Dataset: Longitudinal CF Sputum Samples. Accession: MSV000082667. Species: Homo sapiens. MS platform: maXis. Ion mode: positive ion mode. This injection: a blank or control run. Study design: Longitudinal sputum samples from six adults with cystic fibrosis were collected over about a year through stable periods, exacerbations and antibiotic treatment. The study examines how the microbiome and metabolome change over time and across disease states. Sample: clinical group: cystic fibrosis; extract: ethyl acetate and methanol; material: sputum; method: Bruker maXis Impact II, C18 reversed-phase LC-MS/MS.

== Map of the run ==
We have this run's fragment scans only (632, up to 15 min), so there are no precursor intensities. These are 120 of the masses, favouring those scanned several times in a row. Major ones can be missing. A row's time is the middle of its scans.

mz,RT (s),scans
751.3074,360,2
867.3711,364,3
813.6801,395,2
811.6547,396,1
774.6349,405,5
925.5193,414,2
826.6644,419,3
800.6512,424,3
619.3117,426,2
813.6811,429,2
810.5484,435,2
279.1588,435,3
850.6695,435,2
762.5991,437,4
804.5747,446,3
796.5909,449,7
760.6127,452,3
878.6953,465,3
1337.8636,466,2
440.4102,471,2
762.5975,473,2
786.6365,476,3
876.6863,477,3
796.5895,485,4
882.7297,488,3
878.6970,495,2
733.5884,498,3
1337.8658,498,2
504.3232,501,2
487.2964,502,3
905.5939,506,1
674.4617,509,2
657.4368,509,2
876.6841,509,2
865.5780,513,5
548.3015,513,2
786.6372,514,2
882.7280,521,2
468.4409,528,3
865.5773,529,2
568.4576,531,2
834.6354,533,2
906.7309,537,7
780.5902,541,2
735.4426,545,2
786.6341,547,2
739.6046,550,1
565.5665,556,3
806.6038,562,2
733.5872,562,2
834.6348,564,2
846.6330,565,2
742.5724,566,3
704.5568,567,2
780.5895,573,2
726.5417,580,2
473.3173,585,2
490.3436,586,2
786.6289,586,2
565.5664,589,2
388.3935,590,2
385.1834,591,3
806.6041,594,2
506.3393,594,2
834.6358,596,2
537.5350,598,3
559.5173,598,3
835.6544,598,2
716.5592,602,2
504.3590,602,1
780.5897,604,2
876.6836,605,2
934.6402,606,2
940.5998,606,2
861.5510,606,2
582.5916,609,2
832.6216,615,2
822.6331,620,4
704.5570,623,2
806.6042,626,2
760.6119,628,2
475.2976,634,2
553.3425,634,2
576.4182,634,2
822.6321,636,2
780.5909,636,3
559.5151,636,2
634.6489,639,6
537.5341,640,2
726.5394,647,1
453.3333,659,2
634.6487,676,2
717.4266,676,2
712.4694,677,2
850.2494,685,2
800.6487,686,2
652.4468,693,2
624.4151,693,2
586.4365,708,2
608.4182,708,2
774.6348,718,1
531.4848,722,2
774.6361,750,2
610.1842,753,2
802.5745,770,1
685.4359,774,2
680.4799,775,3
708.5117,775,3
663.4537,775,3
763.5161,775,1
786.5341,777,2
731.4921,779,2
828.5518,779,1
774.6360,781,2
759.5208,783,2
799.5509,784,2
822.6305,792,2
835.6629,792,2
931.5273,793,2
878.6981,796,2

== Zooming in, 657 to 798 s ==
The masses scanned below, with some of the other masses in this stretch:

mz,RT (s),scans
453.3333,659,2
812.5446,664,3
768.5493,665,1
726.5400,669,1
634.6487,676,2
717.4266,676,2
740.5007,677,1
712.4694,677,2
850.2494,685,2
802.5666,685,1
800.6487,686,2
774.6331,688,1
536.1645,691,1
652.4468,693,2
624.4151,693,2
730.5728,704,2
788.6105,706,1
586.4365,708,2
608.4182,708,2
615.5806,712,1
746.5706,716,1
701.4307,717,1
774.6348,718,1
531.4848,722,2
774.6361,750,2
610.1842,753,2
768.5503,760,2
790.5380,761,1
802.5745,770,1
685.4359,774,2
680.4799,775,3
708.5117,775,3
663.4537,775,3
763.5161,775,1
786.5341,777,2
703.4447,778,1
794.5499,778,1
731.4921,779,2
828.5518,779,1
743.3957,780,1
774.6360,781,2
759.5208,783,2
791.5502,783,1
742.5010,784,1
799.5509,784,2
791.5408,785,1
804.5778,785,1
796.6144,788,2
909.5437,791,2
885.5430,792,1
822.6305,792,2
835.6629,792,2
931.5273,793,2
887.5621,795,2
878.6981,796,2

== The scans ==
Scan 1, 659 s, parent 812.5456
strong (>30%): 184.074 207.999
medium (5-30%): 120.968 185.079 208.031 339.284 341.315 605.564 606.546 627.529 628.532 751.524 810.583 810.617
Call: A weak lead: PS 38:4, C44H78NO10P, [M+H]+. Confidence 0.55.
Fragment ions:
- 120.968 = C2H2O4P+
- 207.999 = C5H7NO6P+
- 605.564 = C43H73O+
- 606.546 = C38H72NO4+
- 628.532 = C40H70NO4+
- 751.524 = C43H76O8P+ (CH3NO2 lost)

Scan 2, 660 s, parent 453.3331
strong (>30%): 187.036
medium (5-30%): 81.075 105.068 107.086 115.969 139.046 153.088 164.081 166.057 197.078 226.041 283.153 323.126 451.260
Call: Tentative composition C28H46NaO3+. Another ion of the same compound would help confirm this. Confidence 0.74.
Fragment ions:
- 107.086 = C8H11+
- 153.088 = C7H14NaO2+
- 187.036 = C9H8NaO3+

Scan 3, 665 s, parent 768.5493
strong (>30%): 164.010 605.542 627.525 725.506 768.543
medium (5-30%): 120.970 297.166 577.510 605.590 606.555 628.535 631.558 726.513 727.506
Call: C41H80NNaO8P+; most likely C41H80NO8P as [M+Na]+. No structure assigned. Confidence 0.74. Class: Glycerophospholipids.
Fragment ions:
- 297.166 = C14H26NaO5+
- 605.590 = C40H77O3+
- 628.535 = C35H76NNaO4P+
- 725.506 = C39H75NaO8P+ (C2H5N lost)
- 768.543 = precursor

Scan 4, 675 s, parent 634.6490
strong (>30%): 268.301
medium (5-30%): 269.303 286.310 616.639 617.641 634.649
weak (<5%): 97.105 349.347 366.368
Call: C42H84NO2+; most likely C42H83NO2 as [M+H]+. No structure assigned. Confidence 0.95.
Structure candidates for C42H83NO2 [M+H]+, most likely first:
- 0.11 N-[(2S,3R)-3-hydroxyoctadecan-2-yl]tetracos-15-enamide, CCCCCCCCC=CCCCCCCCCCCCCCC(=O)NC(C)C(O)CCCCCCCCCCCCCCC
- 0.06 CCCCCCCCC=CCCCCCCCCCCCCCC(=O)NCCCCCCCCCCCCCCCCCCO (in silico)
- 0.83 something else
Fragment ions:
- 268.301 = C18H38N+
- 286.310 = C18H40NO+
- 349.347 = C24H45O+
- 616.639 = C42H82NO+ (H2O lost)
- 634.649 = precursor

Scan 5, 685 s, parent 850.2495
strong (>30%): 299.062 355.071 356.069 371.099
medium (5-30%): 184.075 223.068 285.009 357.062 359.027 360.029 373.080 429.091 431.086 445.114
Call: Reads as siloxane background ion. Confidence 0.95.

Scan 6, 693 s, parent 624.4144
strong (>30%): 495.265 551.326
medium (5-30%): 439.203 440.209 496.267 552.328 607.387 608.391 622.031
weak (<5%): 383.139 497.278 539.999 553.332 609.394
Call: Tentative composition C38H59NO4P+. Confidence 0.64.
Structure candidates for C38H55O4P [M+NH4]+, most likely first:
- 0.17 CC(C)(C)c1ccc(OP(=O)(Oc2ccc(C(C)(C)C)cc2C(C)(C)C)Oc2ccc(C(C)(C)C)cc2C(C)(C)C)cc1 (in silico)
- 0.83 something else
Fragment ions:
- 383.139 = C22H24O4P+
- 439.203 = C26H32O4P+
- 495.265 = C30H40O4P+
- 497.278 = C30H42O4P+
- 551.326 = C34H48O4P+ (C4H11N lost)
- 607.387 = C38H56O4P+ (NH3 lost)

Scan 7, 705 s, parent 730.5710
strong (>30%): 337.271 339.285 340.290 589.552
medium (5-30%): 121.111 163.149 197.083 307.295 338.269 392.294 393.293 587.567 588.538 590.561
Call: The ion is C41H81NO7P+. Confidence 0.95. Class: Glycerophospholipids.
Fragment ions:
- 337.271 = C21H37O3+
- 338.269 = C20H36NO3+
- 589.552 = C39H73O3+
- 590.561 = C35H77NO3P+

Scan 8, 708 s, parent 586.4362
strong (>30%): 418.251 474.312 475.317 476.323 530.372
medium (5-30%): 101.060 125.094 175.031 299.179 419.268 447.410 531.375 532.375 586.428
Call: C36H61NO3P+; most likely C36H60NO3P as [M+H]+. No structure assigned. Confidence 0.77. Class: Benzene and substituted derivatives. This scan alone may not settle the call.
Structure candidates for C36H60NO3P [M+H]+, most likely first:
- 0.09 CCCCN(CCCC)P(=O)(Oc1ccc(C(C)(C)C)cc1C(C)(C)C)Oc1ccc(C(C)(C)C)cc1C(C)(C)C (in silico)
- 0.03 CC(C)(C)c1cc(C(C)(C)C)c(OP(N)(=O)Oc2c(C(C)(C)C)cc(C(C)(C)C)cc2C(C)(C)C)c(C(C)(C)C)c1 (in silico)
- 0.88 something else
Fragment ions:
- 299.179 = C23H23+
- 418.251 = C24H37NO3P+
- 419.268 = C25H40O3P+
- 474.312 = C28H45NO3P+
- 530.372 = C32H53NO3P+ (C4H8 lost)

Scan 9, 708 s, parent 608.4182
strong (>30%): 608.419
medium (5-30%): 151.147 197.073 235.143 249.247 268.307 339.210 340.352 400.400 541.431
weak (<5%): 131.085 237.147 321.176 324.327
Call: Elutes with scan 8, and together they fit one molecule, C36H60NO3P, as [M+H]+ there and [M+Na]+ here. The ion is then C36H60NNaO3P+.

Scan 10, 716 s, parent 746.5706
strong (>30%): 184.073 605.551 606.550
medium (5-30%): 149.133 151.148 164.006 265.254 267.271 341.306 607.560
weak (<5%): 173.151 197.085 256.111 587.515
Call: The ion is C41H81NO8P+. Confidence 0.99. Class: Glycerophospholipids.
Fragment ions:
- 149.133 = C11H17+
- 151.148 = C11H19+
- 265.254 = C18H33O+
- 341.306 = C21H41O3+
- 587.515 = C35H72O4P+
- 605.551 = C39H73O4+

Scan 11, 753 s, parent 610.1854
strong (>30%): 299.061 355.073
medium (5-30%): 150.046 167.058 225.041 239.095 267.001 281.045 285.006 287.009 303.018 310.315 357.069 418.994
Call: Reads as siloxane background ion. This scan alone may not settle the call. Confidence 0.93.

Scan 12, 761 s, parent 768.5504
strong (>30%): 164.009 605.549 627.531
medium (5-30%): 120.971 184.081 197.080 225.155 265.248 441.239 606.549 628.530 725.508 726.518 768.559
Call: C41H80NNaO8P+; most likely C41H80NO8P as [M+Na]+. No structure assigned. Confidence 0.74. Class: Glycerophospholipids.
Fragment ions:
- 265.248 = C16H34NaO+
- 441.239 = C21H39NaO6P+
- 627.531 = C39H72NaO4+
- 725.508 = C39H75NaO8P+ (C2H5N lost)

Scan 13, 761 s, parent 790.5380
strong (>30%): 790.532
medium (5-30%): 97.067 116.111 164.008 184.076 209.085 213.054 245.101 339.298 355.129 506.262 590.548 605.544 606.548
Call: Tentative composition C45H77NO8P+.
Fragment ions:
- 213.054 = C13H9O3+
- 506.262 = C27H41NO6P+
- 590.548 = C38H72NO3+
- 606.548 = C38H72NO4+
- 790.532 = precursor

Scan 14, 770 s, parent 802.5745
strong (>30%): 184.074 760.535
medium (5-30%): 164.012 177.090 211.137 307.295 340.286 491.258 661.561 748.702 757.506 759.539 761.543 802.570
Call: The ion is best explained as C47H81NO7P+.
Fragment ions:
- 177.090 = C11H13O2+
- 340.286 = C20H38NO3+
- 491.258 = C27H40O6P+
- 761.543 = C45H78O7P+ (C2H3N lost)
- 802.570 = precursor

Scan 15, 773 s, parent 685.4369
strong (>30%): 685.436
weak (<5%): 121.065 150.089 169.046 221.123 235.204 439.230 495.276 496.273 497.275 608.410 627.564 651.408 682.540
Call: Tentative composition C42H63NaO4P+. Another ion of the same compound would help confirm this.

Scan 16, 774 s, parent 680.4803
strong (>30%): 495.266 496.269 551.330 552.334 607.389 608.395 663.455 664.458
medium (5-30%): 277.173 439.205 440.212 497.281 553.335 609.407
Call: [M+NH4]+ of C42H63O4P; probably Tris(2,4-di-tert-butylphenyl)phosphate, CC(C)(C)c1ccc(OP(=O)(Oc2ccc(C(C)(C)C)cc2C(C)(C)C)Oc2ccc(C(C)(C)C)cc2C(C)(C)C)c(C(C)(C)C)c1 or a near isomer. Confidence 0.82. Class: Organic phosphoric acids and derivatives.
Structure candidates for C42H63O4P [M+NH4]+, most likely first:
- 0.40 Tris(2,4-di-tert-butylphenyl)phosphate, CC(C)(C)c1ccc(OP(=O)(Oc2ccc(C(C)(C)C)cc2C(C)(C)C)Oc2ccc(C(C)(C)C)cc2C(C)(C)C)c(C(C)(C)C)c1
- 0.60 something else
Fragment ions:
- 439.205 = C26H32O4P+
- 495.266 = C30H40O4P+
- 497.281 = C30H42O4P+
- 551.330 = C34H48O4P+
- 607.389 = C38H56O4P+ (C4H11N lost)
- 609.407 = C38H58O4P+ (C4H9N lost)
- 663.455 = C42H64O4P+ (NH3 lost)

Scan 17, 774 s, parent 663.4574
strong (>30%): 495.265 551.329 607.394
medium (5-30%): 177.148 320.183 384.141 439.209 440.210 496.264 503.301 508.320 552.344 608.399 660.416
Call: Appears at about the same time as scan 16, and together they fit one molecule, C42H63O4P, as [M+NH4]+ there and [M+H]+ here. [M+H]+ of C42H63O4P; a weak lead is Tris(2,4-di-tert-butylphenyl)phosphate, CC(C)(C)c1ccc(OP(=O)(Oc2ccc(C(C)(C)C)cc2C(C)(C)C)Oc2ccc(C(C)(C)C)cc2C(C)(C)C)c(C(C)(C)C)c1 or something close to it. This scan alone may not settle the call. Confidence 0.66.
Structure candidates for C42H63O4P [M+H]+, most likely first:
- 0.35 Tris(2,4-di-tert-butylphenyl)phosphate, CC(C)(C)c1ccc(OP(=O)(Oc2ccc(C(C)(C)C)cc2C(C)(C)C)Oc2ccc(C(C)(C)C)cc2C(C)(C)C)c(C(C)(C)C)c1
- 0.03 tris(2,6-ditert-butylphenyl) phosphate, CC(C)(C)c1cccc(C(C)(C)C)c1OP(=O)(Oc1c(C(C)(C)C)cccc1C(C)(C)C)Oc1c(C(C)(C)C)cccc1C(C)(C)C
- 0.62 something else
Fragment ions:
- 495.265 = C30H40O4P+
- 551.329 = C34H48O4P+
- 607.394 = C38H56O4P+ (C4H8 lost)

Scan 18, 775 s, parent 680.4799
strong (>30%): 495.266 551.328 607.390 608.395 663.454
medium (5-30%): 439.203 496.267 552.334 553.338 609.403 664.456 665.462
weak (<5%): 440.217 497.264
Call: [M+NH4]+ of C42H63O4P; probably Tris(2,4-di-tert-butylphenyl)phosphate, CC(C)(C)c1ccc(OP(=O)(Oc2ccc(C(C)(C)C)cc2C(C)(C)C)Oc2ccc(C(C)(C)C)cc2C(C)(C)C)c(C(C)(C)C)c1 or a near isomer. Confidence 0.86. Class: Organic phosphoric acids and derivatives.
Structure candidates for C42H63O4P [M+NH4]+, most likely first:
- 0.40 Tris(2,4-di-tert-butylphenyl)phosphate, CC(C)(C)c1ccc(OP(=O)(Oc2ccc(C(C)(C)C)cc2C(C)(C)C)Oc2ccc(C(C)(C)C)cc2C(C)(C)C)c(C(C)(C)C)c1
- 0.60 something else
Fragment ions:
- 439.203 = C26H32O4P+
- 495.266 = C30H40O4P+
- 551.328 = C34H48O4P+
- 607.390 = C38H56O4P+ (C4H11N lost)
- 609.403 = C38H58O4P+ (C4H9N lost)
- 663.454 = C42H64O4P+ (NH3 lost)

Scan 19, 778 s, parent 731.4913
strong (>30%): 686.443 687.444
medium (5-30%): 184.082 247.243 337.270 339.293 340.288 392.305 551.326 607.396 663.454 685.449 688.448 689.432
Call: Tentative composition C41H73NaO7P+. Another ion of the same compound would help confirm this. Some main peaks are unassigned, so the spectrum may be mixed.

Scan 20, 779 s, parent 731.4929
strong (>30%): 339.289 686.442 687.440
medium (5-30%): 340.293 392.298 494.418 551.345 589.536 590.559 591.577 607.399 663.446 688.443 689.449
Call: Tentative composition C41H73NaO7P+. Another ion of the same compound would help confirm this. Confidence 0.60.
Fragment ions:
- 339.289 = C21H39O3+
- 687.440 = C38H65NaO7P+ (C3H8 lost)
- 689.449 = C38H67NaO7P+ (C3H6 lost)

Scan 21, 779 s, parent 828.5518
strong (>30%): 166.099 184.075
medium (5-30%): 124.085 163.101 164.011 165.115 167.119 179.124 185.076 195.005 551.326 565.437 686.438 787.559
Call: [M+H]+ of PC 40:9, C48H78NO8P (rule-based lipid annotation).
Fragment ions:
- 164.011 = C4H7NO4P+
- 195.005 = C5H8O6P+
- 551.326 = C34H48O4P+
- 565.437 = C34H62O4P+

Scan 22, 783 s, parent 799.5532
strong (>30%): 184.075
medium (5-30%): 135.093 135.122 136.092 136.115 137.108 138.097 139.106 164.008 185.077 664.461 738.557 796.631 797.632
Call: By mass alone: 137.108 C8H13N2+.

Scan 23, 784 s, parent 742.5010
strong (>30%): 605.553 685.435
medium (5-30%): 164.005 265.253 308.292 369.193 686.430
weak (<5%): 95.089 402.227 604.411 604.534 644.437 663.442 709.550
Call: A weak lead: PS O-34:4, C40H72NO9P, [M+H]+. Confidence 0.57.
Fragment ions:
- 265.253 = C18H33O+
- 308.292 = C20H38NO+
- 605.553 = C39H73O4+
- 644.437 = C38H63NO5P+

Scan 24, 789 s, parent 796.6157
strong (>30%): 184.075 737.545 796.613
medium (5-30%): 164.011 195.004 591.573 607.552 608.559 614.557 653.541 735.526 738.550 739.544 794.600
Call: Tentative composition C44H88NNaO7P+. Confidence 0.74. Class: Glycerophospholipids.
Fragment ions:
- 591.573 = C39H75O3+
- 737.545 = C41H79NaO7P+ (C3H9N lost)
- 796.613 = precursor

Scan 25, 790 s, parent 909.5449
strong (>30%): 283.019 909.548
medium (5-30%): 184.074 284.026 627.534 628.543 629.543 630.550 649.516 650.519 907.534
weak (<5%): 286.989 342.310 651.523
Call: A weak lead: PI 38:4, C47H83O13P, [M+Na]+. Confidence 0.51.

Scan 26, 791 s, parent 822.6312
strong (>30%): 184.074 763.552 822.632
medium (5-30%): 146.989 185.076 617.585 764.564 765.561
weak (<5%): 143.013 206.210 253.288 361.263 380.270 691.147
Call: A weak lead: PC O-40:5, C48H88NO7P, [M+H]+. Confidence 0.64.
Fragment ions:
- 617.585 = C41H77O3+
- 764.564 = C44H79NO7P+ (C4H10 lost)
- 822.632 = precursor

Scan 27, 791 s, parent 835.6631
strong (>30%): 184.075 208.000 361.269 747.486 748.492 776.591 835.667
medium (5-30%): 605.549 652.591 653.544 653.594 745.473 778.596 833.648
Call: Tentative composition C49H92N2O6P+. This scan alone may not settle the call.

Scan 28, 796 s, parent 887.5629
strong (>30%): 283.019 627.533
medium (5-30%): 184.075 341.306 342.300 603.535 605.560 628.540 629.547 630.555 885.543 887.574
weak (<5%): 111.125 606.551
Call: A weak lead: PI 36:1, C45H85O13P, [M+Na]+. This scan alone may not settle the call. Confidence 0.69.
Fragment ions:
- 341.306 = C21H41O3+

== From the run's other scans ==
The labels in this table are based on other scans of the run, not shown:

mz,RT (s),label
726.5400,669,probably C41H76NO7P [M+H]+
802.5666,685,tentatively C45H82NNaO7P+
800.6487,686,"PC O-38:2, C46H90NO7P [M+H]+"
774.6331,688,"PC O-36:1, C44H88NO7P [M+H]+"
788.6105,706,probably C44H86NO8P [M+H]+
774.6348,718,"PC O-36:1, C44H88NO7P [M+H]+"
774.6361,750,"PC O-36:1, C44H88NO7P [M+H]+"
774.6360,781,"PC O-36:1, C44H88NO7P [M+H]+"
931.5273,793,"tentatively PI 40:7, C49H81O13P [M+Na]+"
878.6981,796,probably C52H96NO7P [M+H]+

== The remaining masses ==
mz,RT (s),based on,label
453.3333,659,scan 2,tentatively C28H46NaO3+
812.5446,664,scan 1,"tentatively PS 38:4, C44H78NO10P [M+H]+"
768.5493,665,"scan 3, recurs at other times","probably C41H80NO8P [M+Na]+ (perhaps background, or a peak's tail)"
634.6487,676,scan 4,probably C42H83NO2 [M+H]+
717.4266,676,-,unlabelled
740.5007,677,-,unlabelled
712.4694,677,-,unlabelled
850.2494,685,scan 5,probably a siloxane background ion
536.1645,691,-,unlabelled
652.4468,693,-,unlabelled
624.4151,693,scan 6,tentatively C38H59NO4P+
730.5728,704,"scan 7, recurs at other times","C41H81NO7P+ (perhaps background, or a peak's tail)"
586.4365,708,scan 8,probably C36H60NO3P [M+H]+
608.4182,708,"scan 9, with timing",probably [M+Na]+ of the molecule that gives 586.4365 (C36H60NO3P)
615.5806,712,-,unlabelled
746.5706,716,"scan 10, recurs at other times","C41H81NO8P+ (perhaps background, or a peak's tail)"
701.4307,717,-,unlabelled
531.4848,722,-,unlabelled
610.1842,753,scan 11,probably a siloxane background ion
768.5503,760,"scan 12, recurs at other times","probably C41H80NO8P [M+Na]+ (perhaps background, or a peak's tail)"
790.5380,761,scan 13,tentatively C45H77NO8P+
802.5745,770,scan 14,C47H81NO7P+
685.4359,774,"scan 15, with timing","probably [M+Na]+ of the molecule that gives 680.4799 (likely Tris(2,4-di-tert-butylphenyl)phosphate or an isomer), usually a lab contaminant"
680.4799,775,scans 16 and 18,"likely Tris(2,4-di-tert-butylphenyl)phosphate or an isomer, C42H63O4P [M+NH4]+, usually a lab contaminant"
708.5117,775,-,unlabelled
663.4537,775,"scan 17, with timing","probably [M+H]+ of the molecule that gives 680.4799 (likely Tris(2,4-di-tert-butylphenyl)phosphate or an isomer), usually a lab contaminant"
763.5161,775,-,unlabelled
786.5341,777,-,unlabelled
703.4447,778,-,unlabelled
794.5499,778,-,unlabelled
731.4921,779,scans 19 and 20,tentatively C41H73NaO7P+ (the spectrum may be mixed)
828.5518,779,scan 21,"PC 40:9, C48H78NO8P [M+H]+"
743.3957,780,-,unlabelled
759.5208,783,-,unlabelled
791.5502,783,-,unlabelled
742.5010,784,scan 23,"tentatively PS O-34:4, C40H72NO9P [M+H]+"
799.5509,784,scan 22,unlabelled
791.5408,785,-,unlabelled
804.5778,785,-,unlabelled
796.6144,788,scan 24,tentatively C44H88NNaO7P+
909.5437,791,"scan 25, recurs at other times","tentatively PI 38:4, C47H83O13P [M+Na]+ (perhaps background, or a peak's tail)"
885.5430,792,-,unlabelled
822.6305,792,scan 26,"tentatively PC O-40:5, C48H88NO7P [M+H]+"
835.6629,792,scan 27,tentatively C49H92N2O6P+
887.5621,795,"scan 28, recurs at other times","tentatively PI 36:1, C45H85O13P [M+Na]+ (perhaps background, or a peak's tail)"

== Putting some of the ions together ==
- At 708 s, 2 masses probably come from one molecule, C36H60NO3P: 586.4365 [M+H]+ and 608.4182 [M+Na]+.
- At 775 s, 3 masses probably come from one molecule, likely Tris(2,4-di-tert-butylphenyl)phosphate or an isomer (C42H63O4P), usually a lab contaminant: 680.4799 [M+NH4]+, 663.4537 [M+H]+ and 685.4359 [M+Na]+.